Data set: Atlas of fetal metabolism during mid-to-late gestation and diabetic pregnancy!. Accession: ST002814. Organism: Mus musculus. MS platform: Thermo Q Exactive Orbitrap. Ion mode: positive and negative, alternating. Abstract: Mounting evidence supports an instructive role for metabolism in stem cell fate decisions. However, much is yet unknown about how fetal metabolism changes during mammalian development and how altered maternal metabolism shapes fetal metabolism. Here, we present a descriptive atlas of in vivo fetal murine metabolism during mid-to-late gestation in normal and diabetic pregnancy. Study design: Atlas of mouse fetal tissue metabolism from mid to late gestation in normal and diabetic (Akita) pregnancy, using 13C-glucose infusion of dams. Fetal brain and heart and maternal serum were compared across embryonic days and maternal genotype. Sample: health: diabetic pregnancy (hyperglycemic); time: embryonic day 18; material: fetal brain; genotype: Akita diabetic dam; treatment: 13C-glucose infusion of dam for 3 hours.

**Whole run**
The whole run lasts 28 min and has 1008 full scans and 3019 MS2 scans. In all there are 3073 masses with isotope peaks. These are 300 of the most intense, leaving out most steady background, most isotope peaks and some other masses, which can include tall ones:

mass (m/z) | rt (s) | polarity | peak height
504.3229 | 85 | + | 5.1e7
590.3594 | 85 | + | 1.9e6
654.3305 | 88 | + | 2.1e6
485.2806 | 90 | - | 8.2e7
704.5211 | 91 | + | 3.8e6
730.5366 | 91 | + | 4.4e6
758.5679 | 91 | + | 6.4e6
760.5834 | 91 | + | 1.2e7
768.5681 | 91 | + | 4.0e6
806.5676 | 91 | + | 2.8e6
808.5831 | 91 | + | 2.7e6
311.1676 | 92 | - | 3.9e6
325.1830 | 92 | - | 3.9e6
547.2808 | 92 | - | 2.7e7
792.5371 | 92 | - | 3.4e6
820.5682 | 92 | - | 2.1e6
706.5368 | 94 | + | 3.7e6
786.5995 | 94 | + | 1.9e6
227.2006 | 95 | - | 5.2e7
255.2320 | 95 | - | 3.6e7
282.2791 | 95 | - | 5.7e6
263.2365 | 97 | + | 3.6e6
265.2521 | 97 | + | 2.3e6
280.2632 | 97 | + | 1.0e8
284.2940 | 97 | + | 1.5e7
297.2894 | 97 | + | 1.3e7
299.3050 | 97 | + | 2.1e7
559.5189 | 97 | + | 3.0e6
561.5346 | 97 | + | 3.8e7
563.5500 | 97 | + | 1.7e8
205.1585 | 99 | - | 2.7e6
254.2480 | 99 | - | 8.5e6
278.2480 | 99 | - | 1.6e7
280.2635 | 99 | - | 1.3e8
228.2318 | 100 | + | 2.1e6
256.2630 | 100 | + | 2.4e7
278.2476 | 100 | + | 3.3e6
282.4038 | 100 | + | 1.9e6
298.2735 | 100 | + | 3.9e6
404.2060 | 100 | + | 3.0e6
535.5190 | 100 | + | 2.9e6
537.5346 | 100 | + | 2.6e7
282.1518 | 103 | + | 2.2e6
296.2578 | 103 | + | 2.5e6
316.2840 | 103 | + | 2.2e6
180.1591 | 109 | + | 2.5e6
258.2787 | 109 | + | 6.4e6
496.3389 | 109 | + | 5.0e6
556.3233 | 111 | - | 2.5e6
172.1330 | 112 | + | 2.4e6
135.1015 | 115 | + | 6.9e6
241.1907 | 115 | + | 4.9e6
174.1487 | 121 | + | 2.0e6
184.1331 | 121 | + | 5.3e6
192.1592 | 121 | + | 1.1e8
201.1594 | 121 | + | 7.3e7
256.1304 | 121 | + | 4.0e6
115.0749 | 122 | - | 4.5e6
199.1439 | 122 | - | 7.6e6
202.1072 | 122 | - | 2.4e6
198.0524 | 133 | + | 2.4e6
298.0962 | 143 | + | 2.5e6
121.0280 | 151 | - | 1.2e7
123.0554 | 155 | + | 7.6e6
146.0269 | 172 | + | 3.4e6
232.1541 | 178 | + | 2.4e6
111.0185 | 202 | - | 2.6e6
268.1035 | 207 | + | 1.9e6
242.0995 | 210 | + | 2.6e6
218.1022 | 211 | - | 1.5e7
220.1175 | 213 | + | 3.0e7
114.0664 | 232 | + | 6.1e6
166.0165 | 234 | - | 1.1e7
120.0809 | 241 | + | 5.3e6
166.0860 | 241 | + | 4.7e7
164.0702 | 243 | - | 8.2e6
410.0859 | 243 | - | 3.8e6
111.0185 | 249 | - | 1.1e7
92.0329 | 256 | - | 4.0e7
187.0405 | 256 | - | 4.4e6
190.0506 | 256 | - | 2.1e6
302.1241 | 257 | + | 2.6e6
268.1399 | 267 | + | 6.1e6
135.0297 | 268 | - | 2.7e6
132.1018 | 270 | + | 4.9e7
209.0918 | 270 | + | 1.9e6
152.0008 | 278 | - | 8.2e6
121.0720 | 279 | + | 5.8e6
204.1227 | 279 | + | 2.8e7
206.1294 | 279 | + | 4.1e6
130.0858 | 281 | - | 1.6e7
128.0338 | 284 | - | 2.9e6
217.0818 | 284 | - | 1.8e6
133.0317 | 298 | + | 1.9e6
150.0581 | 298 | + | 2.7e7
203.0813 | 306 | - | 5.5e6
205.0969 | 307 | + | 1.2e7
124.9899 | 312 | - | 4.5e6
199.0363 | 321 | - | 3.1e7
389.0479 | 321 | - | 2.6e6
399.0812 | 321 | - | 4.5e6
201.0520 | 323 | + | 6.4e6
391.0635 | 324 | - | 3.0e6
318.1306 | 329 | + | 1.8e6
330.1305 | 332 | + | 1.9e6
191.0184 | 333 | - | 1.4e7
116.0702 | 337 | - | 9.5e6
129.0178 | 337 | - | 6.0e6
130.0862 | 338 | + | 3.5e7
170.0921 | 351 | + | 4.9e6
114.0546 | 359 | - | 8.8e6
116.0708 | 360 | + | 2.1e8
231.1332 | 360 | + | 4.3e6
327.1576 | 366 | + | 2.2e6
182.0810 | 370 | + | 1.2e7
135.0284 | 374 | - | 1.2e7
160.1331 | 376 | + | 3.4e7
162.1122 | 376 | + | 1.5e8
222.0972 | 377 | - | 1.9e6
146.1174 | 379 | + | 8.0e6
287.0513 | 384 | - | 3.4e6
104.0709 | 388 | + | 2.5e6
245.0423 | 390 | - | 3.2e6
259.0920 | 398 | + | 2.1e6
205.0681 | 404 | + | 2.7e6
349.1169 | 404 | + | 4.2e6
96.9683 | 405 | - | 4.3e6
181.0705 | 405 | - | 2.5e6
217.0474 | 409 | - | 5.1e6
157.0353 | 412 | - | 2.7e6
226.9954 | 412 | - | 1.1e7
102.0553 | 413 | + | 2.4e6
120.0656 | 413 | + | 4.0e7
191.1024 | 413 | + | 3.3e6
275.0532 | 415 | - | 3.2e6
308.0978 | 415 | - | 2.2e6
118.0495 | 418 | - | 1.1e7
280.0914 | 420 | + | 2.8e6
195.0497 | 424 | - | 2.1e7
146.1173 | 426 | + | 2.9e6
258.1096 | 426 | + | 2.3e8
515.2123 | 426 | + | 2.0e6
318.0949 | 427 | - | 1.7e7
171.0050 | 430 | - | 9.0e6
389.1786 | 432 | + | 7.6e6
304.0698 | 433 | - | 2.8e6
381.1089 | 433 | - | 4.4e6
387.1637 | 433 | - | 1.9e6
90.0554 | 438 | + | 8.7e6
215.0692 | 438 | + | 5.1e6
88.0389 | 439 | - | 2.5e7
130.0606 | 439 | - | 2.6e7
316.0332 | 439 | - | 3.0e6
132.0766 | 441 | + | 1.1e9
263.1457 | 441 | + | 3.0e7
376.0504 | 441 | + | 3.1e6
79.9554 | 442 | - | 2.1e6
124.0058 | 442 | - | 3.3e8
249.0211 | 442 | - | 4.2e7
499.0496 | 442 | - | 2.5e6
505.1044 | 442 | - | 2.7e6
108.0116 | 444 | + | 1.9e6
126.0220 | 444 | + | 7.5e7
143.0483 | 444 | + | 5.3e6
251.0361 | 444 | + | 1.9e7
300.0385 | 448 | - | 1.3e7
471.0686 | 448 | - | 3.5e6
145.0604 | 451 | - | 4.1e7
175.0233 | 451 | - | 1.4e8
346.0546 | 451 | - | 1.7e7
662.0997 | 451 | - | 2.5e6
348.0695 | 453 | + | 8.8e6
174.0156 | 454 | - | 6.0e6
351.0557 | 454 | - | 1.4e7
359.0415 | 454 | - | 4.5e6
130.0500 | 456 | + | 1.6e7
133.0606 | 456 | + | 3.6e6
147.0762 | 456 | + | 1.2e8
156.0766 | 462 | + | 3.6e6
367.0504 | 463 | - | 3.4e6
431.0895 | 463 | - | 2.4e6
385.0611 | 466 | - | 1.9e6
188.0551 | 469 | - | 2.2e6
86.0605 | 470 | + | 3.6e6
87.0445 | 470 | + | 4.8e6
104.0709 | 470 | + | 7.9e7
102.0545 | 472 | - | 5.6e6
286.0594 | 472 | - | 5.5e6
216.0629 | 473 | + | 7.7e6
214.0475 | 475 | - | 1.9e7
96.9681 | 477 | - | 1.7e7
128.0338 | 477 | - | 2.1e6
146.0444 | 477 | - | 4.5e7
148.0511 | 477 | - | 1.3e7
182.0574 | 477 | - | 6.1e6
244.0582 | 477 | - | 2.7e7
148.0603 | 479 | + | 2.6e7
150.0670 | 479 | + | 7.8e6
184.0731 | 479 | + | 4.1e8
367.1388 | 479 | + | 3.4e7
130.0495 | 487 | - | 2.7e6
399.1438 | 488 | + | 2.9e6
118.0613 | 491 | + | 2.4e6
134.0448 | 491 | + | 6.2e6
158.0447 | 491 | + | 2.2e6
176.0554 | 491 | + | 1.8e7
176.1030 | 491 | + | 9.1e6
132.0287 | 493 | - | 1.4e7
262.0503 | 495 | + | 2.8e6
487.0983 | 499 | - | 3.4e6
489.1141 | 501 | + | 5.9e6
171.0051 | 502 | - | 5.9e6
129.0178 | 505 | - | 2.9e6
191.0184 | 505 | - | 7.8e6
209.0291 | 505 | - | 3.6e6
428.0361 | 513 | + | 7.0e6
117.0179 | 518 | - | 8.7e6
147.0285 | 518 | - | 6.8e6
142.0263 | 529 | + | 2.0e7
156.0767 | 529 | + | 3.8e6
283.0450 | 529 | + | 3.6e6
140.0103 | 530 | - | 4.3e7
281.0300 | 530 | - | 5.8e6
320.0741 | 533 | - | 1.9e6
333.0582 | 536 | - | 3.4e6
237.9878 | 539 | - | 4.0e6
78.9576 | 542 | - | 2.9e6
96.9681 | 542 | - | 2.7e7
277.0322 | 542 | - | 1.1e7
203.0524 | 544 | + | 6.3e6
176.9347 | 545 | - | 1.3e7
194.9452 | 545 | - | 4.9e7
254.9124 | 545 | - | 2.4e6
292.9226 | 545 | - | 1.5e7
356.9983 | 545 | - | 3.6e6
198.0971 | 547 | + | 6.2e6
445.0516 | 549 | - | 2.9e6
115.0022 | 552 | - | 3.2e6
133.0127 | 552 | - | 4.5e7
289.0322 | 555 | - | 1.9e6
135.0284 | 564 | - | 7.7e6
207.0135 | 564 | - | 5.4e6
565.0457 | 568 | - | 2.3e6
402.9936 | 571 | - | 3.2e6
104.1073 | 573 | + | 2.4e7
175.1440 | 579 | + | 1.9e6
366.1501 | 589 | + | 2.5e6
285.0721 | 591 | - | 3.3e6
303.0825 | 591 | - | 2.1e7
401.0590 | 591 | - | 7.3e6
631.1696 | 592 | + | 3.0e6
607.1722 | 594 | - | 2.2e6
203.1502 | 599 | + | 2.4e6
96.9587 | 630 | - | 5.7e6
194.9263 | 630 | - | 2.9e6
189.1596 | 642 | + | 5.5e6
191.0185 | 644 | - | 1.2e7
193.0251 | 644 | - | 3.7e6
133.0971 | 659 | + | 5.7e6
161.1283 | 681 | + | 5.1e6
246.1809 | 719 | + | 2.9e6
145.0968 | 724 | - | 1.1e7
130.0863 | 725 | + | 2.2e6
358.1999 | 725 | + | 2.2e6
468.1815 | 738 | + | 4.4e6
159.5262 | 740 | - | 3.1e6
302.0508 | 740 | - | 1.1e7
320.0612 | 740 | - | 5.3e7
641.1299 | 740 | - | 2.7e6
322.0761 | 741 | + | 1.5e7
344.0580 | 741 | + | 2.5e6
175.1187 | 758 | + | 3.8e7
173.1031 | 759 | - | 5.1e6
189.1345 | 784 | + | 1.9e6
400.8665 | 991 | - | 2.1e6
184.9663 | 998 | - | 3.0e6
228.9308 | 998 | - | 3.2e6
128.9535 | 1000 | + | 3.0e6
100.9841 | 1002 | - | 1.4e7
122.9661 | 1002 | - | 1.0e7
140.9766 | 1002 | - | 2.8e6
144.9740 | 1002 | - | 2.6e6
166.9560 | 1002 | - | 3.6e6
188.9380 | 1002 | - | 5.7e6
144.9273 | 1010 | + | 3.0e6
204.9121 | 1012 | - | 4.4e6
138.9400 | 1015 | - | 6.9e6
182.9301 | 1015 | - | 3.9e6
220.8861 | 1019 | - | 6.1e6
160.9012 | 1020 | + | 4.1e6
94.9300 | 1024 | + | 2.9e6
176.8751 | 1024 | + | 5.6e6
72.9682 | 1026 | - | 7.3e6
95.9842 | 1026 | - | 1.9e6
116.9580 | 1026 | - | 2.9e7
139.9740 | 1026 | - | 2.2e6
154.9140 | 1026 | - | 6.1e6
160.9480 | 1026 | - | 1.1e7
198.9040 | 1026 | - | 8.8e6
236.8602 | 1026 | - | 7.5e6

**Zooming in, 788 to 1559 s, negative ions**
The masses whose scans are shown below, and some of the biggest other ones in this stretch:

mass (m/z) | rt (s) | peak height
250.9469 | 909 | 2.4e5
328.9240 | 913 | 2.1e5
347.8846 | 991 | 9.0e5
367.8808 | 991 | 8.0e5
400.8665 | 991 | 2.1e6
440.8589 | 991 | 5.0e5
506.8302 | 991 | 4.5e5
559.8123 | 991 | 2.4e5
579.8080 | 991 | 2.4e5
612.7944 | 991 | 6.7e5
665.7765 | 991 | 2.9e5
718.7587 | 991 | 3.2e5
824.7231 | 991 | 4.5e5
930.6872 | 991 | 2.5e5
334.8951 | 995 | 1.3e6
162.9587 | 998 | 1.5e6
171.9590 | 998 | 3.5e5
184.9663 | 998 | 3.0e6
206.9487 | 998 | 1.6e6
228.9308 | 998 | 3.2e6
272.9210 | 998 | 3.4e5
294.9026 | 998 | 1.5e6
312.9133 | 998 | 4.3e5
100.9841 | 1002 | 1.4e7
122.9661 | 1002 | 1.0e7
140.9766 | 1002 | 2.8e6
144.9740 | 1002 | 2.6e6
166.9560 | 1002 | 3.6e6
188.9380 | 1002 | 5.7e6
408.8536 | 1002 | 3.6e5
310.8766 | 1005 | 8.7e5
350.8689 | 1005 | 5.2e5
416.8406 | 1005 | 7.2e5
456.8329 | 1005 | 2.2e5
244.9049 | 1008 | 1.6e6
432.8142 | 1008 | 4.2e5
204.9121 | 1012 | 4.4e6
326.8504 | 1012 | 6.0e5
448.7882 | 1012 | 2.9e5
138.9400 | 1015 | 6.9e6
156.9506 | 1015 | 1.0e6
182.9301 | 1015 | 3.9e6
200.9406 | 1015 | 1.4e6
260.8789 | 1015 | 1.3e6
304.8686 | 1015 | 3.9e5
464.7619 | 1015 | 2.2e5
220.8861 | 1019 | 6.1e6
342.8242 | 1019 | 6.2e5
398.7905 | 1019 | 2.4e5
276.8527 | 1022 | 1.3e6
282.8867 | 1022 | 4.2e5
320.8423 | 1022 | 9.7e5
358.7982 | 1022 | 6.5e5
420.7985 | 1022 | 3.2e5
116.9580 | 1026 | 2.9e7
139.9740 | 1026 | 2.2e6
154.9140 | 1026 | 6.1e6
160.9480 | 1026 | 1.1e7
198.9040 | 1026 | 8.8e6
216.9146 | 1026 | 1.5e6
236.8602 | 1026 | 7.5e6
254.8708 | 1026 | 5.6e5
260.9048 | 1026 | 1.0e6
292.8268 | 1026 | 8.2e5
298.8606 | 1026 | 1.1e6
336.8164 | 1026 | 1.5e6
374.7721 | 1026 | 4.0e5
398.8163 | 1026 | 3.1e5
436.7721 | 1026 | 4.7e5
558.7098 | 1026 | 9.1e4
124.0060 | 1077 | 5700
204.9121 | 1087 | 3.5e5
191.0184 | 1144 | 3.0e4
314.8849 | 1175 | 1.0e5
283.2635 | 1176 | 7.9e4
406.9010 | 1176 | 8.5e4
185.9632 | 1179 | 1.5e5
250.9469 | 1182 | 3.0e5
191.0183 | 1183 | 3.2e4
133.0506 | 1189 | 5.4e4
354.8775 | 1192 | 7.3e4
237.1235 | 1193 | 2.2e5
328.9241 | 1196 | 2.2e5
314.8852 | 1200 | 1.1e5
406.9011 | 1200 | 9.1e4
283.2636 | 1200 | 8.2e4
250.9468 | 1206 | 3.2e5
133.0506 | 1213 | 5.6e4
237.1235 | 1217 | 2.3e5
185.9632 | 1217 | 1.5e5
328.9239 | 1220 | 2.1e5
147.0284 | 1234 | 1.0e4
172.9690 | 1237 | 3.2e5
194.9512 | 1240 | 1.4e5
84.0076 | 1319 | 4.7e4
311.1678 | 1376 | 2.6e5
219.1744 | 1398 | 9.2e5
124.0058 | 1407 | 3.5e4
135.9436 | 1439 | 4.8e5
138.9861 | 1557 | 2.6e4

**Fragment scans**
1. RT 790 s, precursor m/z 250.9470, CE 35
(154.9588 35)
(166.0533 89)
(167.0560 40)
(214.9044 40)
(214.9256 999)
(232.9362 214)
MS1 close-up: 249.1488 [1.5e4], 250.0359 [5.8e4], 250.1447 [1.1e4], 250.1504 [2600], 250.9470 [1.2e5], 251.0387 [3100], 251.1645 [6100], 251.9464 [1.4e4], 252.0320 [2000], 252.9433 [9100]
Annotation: Reads as inorganic or metal-containing ion. Estimated probability 0.80.

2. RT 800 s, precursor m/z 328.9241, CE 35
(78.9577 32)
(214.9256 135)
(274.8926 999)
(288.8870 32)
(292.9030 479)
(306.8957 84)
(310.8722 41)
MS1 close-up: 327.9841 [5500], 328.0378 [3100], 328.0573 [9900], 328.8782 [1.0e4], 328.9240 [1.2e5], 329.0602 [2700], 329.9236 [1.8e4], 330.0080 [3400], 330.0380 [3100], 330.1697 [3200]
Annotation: Reads as inorganic or metal-containing ion. Estimated probability 0.80.

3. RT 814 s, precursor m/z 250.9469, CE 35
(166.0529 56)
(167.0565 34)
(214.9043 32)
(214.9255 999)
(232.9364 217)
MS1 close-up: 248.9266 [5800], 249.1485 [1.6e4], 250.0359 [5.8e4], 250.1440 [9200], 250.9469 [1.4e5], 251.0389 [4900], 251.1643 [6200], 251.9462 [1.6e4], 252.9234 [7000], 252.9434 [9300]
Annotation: Reads as inorganic or metal-containing ion. Estimated probability 0.80.

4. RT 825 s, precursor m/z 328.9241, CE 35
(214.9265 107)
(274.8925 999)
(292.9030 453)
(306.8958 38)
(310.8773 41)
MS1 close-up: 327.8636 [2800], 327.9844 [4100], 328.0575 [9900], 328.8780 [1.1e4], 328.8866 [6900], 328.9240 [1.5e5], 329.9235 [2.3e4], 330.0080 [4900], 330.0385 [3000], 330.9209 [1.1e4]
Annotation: Reads as inorganic or metal-containing ion. Estimated probability 0.80.

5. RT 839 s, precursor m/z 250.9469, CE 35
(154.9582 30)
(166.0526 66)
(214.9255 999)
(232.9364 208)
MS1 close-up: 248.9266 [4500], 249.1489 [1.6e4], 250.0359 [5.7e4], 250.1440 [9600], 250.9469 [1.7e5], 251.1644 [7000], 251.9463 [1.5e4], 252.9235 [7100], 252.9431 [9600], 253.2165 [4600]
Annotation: Reads as inorganic or metal-containing ion. Estimated probability 0.80.

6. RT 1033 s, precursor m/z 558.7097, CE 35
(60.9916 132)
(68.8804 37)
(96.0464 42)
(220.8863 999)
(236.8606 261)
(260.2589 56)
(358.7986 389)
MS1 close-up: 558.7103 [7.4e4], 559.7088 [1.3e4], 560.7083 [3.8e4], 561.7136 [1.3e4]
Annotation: Reads as inorganic or metal-containing ion. Estimated probability 0.80.

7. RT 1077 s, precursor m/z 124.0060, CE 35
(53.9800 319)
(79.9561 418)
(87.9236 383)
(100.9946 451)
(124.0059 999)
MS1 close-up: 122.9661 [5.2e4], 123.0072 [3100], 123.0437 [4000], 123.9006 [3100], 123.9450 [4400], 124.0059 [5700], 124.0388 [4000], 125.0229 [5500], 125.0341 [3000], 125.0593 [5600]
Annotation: Reads as inorganic or metal-containing ion. Estimated probability 0.65. The spectrum may be mixed.

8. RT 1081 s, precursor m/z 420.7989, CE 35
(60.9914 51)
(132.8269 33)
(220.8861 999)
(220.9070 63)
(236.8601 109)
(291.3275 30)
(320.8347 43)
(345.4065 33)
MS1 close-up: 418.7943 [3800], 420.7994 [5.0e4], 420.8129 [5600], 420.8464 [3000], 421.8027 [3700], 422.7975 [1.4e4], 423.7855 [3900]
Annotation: Reads as inorganic or metal-containing ion. Estimated probability 0.80.

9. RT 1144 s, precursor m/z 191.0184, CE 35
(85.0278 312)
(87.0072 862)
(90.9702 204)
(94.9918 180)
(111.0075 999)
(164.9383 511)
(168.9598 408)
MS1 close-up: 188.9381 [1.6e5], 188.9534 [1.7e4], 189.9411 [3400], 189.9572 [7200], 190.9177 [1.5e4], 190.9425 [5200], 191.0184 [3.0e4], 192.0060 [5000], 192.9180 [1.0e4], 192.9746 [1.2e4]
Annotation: Tentative composition C6H7O7-. A better scan would help confirm this. Much of the strong signal is not assigned to this ion.

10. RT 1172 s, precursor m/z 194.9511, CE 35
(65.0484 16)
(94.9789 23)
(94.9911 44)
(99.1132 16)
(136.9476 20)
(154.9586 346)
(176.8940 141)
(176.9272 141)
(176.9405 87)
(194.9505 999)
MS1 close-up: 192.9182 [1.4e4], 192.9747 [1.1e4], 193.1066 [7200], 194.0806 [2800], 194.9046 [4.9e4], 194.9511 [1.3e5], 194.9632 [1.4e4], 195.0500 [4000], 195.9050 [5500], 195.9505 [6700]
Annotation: Reads as inorganic or metal-containing ion. Estimated probability 0.80.

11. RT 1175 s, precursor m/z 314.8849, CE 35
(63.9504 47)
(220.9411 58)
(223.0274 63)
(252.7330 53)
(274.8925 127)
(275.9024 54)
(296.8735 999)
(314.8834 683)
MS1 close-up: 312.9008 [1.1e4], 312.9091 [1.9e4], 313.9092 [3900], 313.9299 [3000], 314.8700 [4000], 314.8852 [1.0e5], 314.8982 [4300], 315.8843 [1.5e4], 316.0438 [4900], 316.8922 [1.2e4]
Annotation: Reads as inorganic or metal-containing ion. A better scan would help confirm this. Estimated probability 0.78.

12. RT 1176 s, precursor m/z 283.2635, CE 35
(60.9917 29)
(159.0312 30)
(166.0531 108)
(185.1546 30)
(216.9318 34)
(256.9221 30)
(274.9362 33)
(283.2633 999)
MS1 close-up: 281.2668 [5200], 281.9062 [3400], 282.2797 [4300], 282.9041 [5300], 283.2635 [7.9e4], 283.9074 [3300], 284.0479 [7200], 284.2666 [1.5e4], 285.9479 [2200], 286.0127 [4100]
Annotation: Tentative composition C18H35O2-.

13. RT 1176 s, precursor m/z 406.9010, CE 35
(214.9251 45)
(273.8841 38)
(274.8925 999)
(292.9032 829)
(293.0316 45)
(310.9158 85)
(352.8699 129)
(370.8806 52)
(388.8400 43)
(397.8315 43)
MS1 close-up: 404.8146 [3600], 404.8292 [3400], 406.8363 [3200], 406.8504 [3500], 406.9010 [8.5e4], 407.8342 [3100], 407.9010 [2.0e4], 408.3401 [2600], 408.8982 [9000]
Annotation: Reads as inorganic or metal-containing ion. Estimated probability 0.80.

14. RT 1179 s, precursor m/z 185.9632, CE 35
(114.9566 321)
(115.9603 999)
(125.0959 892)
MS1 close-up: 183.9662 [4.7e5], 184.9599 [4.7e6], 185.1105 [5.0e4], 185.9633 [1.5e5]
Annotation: Reads as inorganic or metal-containing ion. A better scan would help confirm this. Estimated probability 0.78.

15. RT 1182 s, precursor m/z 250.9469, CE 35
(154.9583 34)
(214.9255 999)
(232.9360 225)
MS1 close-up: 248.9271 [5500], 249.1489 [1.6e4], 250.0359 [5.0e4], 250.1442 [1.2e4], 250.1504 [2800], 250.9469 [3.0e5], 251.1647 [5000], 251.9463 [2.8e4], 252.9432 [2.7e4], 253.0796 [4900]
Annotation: Reads as inorganic or metal-containing ion. Estimated probability 0.80.

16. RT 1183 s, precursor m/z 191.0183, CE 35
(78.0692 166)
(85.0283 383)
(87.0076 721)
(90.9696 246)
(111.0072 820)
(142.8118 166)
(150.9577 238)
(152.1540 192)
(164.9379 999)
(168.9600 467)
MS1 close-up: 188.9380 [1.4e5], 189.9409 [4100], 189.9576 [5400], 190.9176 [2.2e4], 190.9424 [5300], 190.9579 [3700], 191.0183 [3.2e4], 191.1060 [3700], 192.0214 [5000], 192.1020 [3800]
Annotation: Ion formula C6H7O7-; adduct and structure open. A better scan would help confirm this. Much of the strong signal is not assigned to this ion. The spectrum may be mixed.

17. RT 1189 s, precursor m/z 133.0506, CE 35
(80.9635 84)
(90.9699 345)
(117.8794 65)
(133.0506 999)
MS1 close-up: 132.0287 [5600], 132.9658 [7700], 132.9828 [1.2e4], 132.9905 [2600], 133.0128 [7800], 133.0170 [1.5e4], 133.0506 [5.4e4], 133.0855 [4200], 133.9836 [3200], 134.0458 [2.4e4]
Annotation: Tentative composition C5H9O4-.

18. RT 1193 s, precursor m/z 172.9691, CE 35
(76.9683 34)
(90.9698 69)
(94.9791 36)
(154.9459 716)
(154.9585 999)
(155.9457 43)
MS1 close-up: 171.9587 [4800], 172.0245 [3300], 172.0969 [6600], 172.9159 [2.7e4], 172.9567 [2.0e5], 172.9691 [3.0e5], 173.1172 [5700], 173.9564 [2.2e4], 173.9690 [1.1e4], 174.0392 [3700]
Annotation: Reads as inorganic or metal-containing ion. Estimated probability 0.80.

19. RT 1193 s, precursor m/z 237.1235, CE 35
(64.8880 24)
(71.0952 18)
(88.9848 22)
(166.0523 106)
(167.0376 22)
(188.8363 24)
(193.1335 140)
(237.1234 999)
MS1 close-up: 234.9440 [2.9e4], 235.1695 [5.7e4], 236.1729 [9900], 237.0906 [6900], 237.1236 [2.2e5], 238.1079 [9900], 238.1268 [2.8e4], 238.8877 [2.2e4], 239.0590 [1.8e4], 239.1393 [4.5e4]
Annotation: Neutral losses: CO2 to 193.1335. Tentative composition C12H17N2O3-. A better scan would help confirm this. Estimated probability 0.86.

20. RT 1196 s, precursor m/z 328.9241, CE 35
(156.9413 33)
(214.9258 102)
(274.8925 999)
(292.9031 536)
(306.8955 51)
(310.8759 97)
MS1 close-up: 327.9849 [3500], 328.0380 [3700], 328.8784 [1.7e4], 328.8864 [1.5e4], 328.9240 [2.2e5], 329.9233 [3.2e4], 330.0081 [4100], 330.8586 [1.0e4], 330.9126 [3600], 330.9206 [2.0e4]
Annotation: Reads as inorganic or metal-containing ion. Estimated probability 0.80.

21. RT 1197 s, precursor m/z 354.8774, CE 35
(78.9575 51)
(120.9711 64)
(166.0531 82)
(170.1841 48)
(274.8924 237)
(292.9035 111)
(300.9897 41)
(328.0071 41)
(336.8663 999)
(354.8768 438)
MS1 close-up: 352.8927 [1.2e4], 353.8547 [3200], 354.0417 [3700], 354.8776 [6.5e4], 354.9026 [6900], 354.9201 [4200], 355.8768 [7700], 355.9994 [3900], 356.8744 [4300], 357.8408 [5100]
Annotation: Reads as inorganic or metal-containing ion. Estimated probability 0.80.

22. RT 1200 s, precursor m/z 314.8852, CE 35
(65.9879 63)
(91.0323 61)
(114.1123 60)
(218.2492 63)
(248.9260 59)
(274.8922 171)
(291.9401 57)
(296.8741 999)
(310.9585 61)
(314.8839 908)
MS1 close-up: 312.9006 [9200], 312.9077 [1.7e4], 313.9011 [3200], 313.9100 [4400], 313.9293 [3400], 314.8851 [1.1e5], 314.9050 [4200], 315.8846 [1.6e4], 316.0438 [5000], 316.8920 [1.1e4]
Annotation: Reads as inorganic or metal-containing ion. Estimated probability 0.65.

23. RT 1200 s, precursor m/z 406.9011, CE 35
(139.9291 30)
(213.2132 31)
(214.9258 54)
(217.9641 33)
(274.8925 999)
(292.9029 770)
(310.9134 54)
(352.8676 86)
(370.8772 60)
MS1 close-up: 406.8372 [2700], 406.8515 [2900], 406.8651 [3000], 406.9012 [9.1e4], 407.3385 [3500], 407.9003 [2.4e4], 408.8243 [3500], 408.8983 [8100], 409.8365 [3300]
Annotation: Reads as inorganic or metal-containing ion. Estimated probability 0.80.

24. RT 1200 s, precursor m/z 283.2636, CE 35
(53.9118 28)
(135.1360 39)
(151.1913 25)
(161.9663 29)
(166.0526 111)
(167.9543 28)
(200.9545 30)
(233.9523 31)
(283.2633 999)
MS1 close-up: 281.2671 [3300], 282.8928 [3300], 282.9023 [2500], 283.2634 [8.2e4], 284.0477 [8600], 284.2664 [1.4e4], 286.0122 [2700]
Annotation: Tentative composition C18H35O2-.

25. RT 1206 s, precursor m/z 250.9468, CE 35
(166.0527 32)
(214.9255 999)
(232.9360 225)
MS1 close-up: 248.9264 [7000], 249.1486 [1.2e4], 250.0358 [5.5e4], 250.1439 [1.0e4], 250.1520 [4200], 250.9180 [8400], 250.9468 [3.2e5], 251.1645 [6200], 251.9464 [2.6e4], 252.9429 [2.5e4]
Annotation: Reads as inorganic or metal-containing ion. Estimated probability 0.80.

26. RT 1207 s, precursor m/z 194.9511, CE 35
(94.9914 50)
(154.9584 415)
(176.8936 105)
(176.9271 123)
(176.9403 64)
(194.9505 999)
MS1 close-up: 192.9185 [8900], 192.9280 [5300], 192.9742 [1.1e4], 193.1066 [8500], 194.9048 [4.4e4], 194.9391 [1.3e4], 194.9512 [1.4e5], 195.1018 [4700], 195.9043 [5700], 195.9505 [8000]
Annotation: Reads as inorganic or metal-containing ion. Estimated probability 0.80.

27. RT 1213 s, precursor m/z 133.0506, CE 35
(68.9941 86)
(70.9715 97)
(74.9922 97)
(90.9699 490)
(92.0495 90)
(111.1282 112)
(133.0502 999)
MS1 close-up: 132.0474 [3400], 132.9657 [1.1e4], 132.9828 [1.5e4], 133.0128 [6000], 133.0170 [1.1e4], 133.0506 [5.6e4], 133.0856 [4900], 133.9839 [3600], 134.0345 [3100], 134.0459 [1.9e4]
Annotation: Tentative composition C5H9O4-. A better scan would help confirm this.

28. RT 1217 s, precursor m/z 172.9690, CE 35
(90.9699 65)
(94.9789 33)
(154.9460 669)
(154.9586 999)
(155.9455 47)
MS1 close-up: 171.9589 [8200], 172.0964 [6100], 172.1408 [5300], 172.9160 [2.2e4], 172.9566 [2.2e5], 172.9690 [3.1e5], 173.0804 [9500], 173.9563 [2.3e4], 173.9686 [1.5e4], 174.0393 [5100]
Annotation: Reads as inorganic or metal-containing ion. Estimated probability 0.80.

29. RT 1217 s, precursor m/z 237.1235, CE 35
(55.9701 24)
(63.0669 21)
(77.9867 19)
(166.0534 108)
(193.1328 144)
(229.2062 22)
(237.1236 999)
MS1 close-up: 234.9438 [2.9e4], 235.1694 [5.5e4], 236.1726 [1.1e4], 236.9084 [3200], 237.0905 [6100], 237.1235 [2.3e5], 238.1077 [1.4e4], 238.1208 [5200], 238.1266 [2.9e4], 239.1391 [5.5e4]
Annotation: Tentative composition C12H17N2O3-. A better scan would help confirm this.

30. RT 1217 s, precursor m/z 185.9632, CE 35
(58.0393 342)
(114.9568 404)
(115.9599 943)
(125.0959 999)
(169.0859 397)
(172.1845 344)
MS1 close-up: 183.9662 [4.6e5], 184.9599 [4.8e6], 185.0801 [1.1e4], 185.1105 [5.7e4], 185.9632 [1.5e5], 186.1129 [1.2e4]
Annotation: Reads as inorganic or metal-containing ion. A better scan would help confirm this. Estimated probability 0.78.

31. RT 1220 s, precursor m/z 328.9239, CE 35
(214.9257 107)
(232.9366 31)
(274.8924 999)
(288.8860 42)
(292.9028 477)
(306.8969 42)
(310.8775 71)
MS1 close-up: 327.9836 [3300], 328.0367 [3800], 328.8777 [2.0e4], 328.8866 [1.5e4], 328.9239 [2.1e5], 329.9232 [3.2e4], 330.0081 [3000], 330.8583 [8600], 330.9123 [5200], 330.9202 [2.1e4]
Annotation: Reads as inorganic or metal-containing ion. Estimated probability 0.80.

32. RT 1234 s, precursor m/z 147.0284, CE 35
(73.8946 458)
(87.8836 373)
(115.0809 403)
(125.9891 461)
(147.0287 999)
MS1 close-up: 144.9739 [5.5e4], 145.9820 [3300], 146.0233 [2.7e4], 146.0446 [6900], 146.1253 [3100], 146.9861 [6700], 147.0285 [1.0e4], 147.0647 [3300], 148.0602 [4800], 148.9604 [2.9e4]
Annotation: Tentative composition C5H7O5-. A better scan would help confirm this. Much of the strong signal is not assigned to this ion.

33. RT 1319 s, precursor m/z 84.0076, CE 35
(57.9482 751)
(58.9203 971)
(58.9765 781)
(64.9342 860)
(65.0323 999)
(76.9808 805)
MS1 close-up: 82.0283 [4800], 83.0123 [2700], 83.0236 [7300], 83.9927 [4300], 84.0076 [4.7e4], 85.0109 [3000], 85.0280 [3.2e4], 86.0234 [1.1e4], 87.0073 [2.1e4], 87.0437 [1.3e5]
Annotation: Reads as inorganic or metal-containing ion. Estimated probability 0.65.

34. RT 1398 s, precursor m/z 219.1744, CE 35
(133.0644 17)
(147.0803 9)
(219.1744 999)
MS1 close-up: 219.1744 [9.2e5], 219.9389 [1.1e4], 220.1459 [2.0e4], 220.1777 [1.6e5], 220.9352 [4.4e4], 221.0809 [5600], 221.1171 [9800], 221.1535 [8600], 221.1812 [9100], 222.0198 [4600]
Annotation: Tentative composition C15H23O-.

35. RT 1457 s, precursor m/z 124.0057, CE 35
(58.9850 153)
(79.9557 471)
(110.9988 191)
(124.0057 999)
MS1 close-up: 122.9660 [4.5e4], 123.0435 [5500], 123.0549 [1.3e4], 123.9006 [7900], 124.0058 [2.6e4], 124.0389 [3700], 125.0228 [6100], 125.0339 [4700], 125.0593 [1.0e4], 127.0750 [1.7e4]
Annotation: Reads as inorganic or metal-containing ion. A better scan would help confirm this. Estimated probability 0.71.

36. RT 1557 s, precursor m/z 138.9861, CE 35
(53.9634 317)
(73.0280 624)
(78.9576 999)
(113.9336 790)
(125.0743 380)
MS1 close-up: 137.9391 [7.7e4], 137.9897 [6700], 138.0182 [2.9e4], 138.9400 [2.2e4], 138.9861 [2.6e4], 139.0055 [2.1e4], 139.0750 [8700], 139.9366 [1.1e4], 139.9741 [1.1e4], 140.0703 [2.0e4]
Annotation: Reads as inorganic or metal-containing ion. Estimated probability 0.65. The spectrum may be mixed.

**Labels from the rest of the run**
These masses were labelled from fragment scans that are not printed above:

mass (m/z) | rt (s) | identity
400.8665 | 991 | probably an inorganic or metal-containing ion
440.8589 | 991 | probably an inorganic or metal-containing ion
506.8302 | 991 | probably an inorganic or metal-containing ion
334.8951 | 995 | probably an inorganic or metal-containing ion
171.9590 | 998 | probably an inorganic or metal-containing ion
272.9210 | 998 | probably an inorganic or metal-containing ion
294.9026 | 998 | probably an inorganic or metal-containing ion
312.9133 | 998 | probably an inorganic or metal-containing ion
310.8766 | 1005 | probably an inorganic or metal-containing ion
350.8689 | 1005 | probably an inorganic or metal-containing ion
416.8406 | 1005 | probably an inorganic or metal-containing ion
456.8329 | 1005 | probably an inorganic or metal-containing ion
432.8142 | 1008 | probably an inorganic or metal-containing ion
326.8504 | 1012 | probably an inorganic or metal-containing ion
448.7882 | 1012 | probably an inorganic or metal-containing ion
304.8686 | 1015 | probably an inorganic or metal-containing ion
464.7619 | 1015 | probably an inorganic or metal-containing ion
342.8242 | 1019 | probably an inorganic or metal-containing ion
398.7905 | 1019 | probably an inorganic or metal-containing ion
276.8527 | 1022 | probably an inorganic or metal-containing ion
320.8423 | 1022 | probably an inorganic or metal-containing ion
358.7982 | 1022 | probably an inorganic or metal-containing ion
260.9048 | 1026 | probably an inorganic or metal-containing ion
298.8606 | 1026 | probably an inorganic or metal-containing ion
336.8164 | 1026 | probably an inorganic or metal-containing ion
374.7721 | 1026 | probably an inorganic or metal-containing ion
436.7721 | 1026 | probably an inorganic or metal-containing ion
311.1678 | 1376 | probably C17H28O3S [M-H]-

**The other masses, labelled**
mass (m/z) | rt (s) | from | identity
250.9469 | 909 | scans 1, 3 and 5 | probably an inorganic or metal-containing ion
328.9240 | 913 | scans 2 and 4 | probably an inorganic or metal-containing ion
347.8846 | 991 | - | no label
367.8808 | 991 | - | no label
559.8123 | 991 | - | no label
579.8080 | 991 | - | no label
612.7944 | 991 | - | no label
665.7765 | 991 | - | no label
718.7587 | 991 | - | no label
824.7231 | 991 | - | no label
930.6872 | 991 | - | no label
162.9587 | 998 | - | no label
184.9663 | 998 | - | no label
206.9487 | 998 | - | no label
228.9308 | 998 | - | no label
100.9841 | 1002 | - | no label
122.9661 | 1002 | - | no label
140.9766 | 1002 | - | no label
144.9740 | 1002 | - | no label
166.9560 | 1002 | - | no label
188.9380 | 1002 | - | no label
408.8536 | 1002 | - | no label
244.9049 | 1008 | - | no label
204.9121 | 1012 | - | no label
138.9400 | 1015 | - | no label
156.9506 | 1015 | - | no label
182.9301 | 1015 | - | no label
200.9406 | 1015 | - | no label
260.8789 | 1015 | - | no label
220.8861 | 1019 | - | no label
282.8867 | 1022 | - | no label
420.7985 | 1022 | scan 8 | probably an inorganic or metal-containing ion
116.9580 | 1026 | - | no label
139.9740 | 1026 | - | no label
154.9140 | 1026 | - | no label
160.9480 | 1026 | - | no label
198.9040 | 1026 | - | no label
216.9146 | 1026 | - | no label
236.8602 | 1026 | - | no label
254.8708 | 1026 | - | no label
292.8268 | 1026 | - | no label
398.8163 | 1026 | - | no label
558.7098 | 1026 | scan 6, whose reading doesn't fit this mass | no label
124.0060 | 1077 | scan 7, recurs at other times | probably an inorganic or metal-containing ion (perhaps background, or a peak's tail)
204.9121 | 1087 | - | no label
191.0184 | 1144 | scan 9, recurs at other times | tentatively C6H7O7- (the spectrum may be mixed) (perhaps background, or a peak's tail)
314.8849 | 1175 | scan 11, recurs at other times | probably an inorganic or metal-containing ion (perhaps background, or a peak's tail)
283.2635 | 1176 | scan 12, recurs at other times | tentatively C18H35O2- (perhaps background, or a peak's tail)
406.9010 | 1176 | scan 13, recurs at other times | probably an inorganic or metal-containing ion (perhaps background, or a peak's tail)
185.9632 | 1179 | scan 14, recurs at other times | probably an inorganic or metal-containing ion (perhaps background, or a peak's tail)
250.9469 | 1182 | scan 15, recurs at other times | probably an inorganic or metal-containing ion (perhaps background, or a peak's tail)
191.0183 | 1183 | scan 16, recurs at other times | probably C6H7O7- (the spectrum may be mixed) (perhaps background, or a peak's tail)
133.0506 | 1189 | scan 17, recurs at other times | tentatively C5H9O4- (perhaps background, or a peak's tail)
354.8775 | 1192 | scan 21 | probably an inorganic or metal-containing ion
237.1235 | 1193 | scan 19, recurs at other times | tentatively C12H17N2O3- (perhaps background, or a peak's tail)
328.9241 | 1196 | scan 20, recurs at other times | probably an inorganic or metal-containing ion (perhaps background, or a peak's tail)
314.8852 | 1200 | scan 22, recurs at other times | probably an inorganic or metal-containing ion (perhaps background, or a peak's tail)
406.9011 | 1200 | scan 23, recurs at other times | probably an inorganic or metal-containing ion (perhaps background, or a peak's tail)
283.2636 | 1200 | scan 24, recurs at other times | tentatively C18H35O2- (perhaps background, or a peak's tail)
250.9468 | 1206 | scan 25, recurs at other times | probably an inorganic or metal-containing ion (perhaps background, or a peak's tail)
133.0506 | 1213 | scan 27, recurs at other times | tentatively C5H9O4- (perhaps background, or a peak's tail)
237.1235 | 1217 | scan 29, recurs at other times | tentatively C12H17N2O3- (perhaps background, or a peak's tail)
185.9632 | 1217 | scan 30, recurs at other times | probably an inorganic or metal-containing ion (perhaps background, or a peak's tail)
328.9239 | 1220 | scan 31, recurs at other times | probably an inorganic or metal-containing ion (perhaps background, or a peak's tail)
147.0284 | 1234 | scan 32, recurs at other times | tentatively C5H7O5- (the spectrum may be mixed) (perhaps background, or a peak's tail)
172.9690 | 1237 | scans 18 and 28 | probably an inorganic or metal-containing ion
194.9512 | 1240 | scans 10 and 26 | probably an inorganic or metal-containing ion
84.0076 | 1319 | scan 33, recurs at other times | probably an inorganic or metal-containing ion (perhaps background, or a peak's tail)
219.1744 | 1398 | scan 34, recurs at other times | tentatively C15H23O- (perhaps background, or a peak's tail)
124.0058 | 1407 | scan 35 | probably an inorganic or metal-containing ion
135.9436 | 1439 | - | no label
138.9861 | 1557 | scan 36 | probably an inorganic or metal-containing ion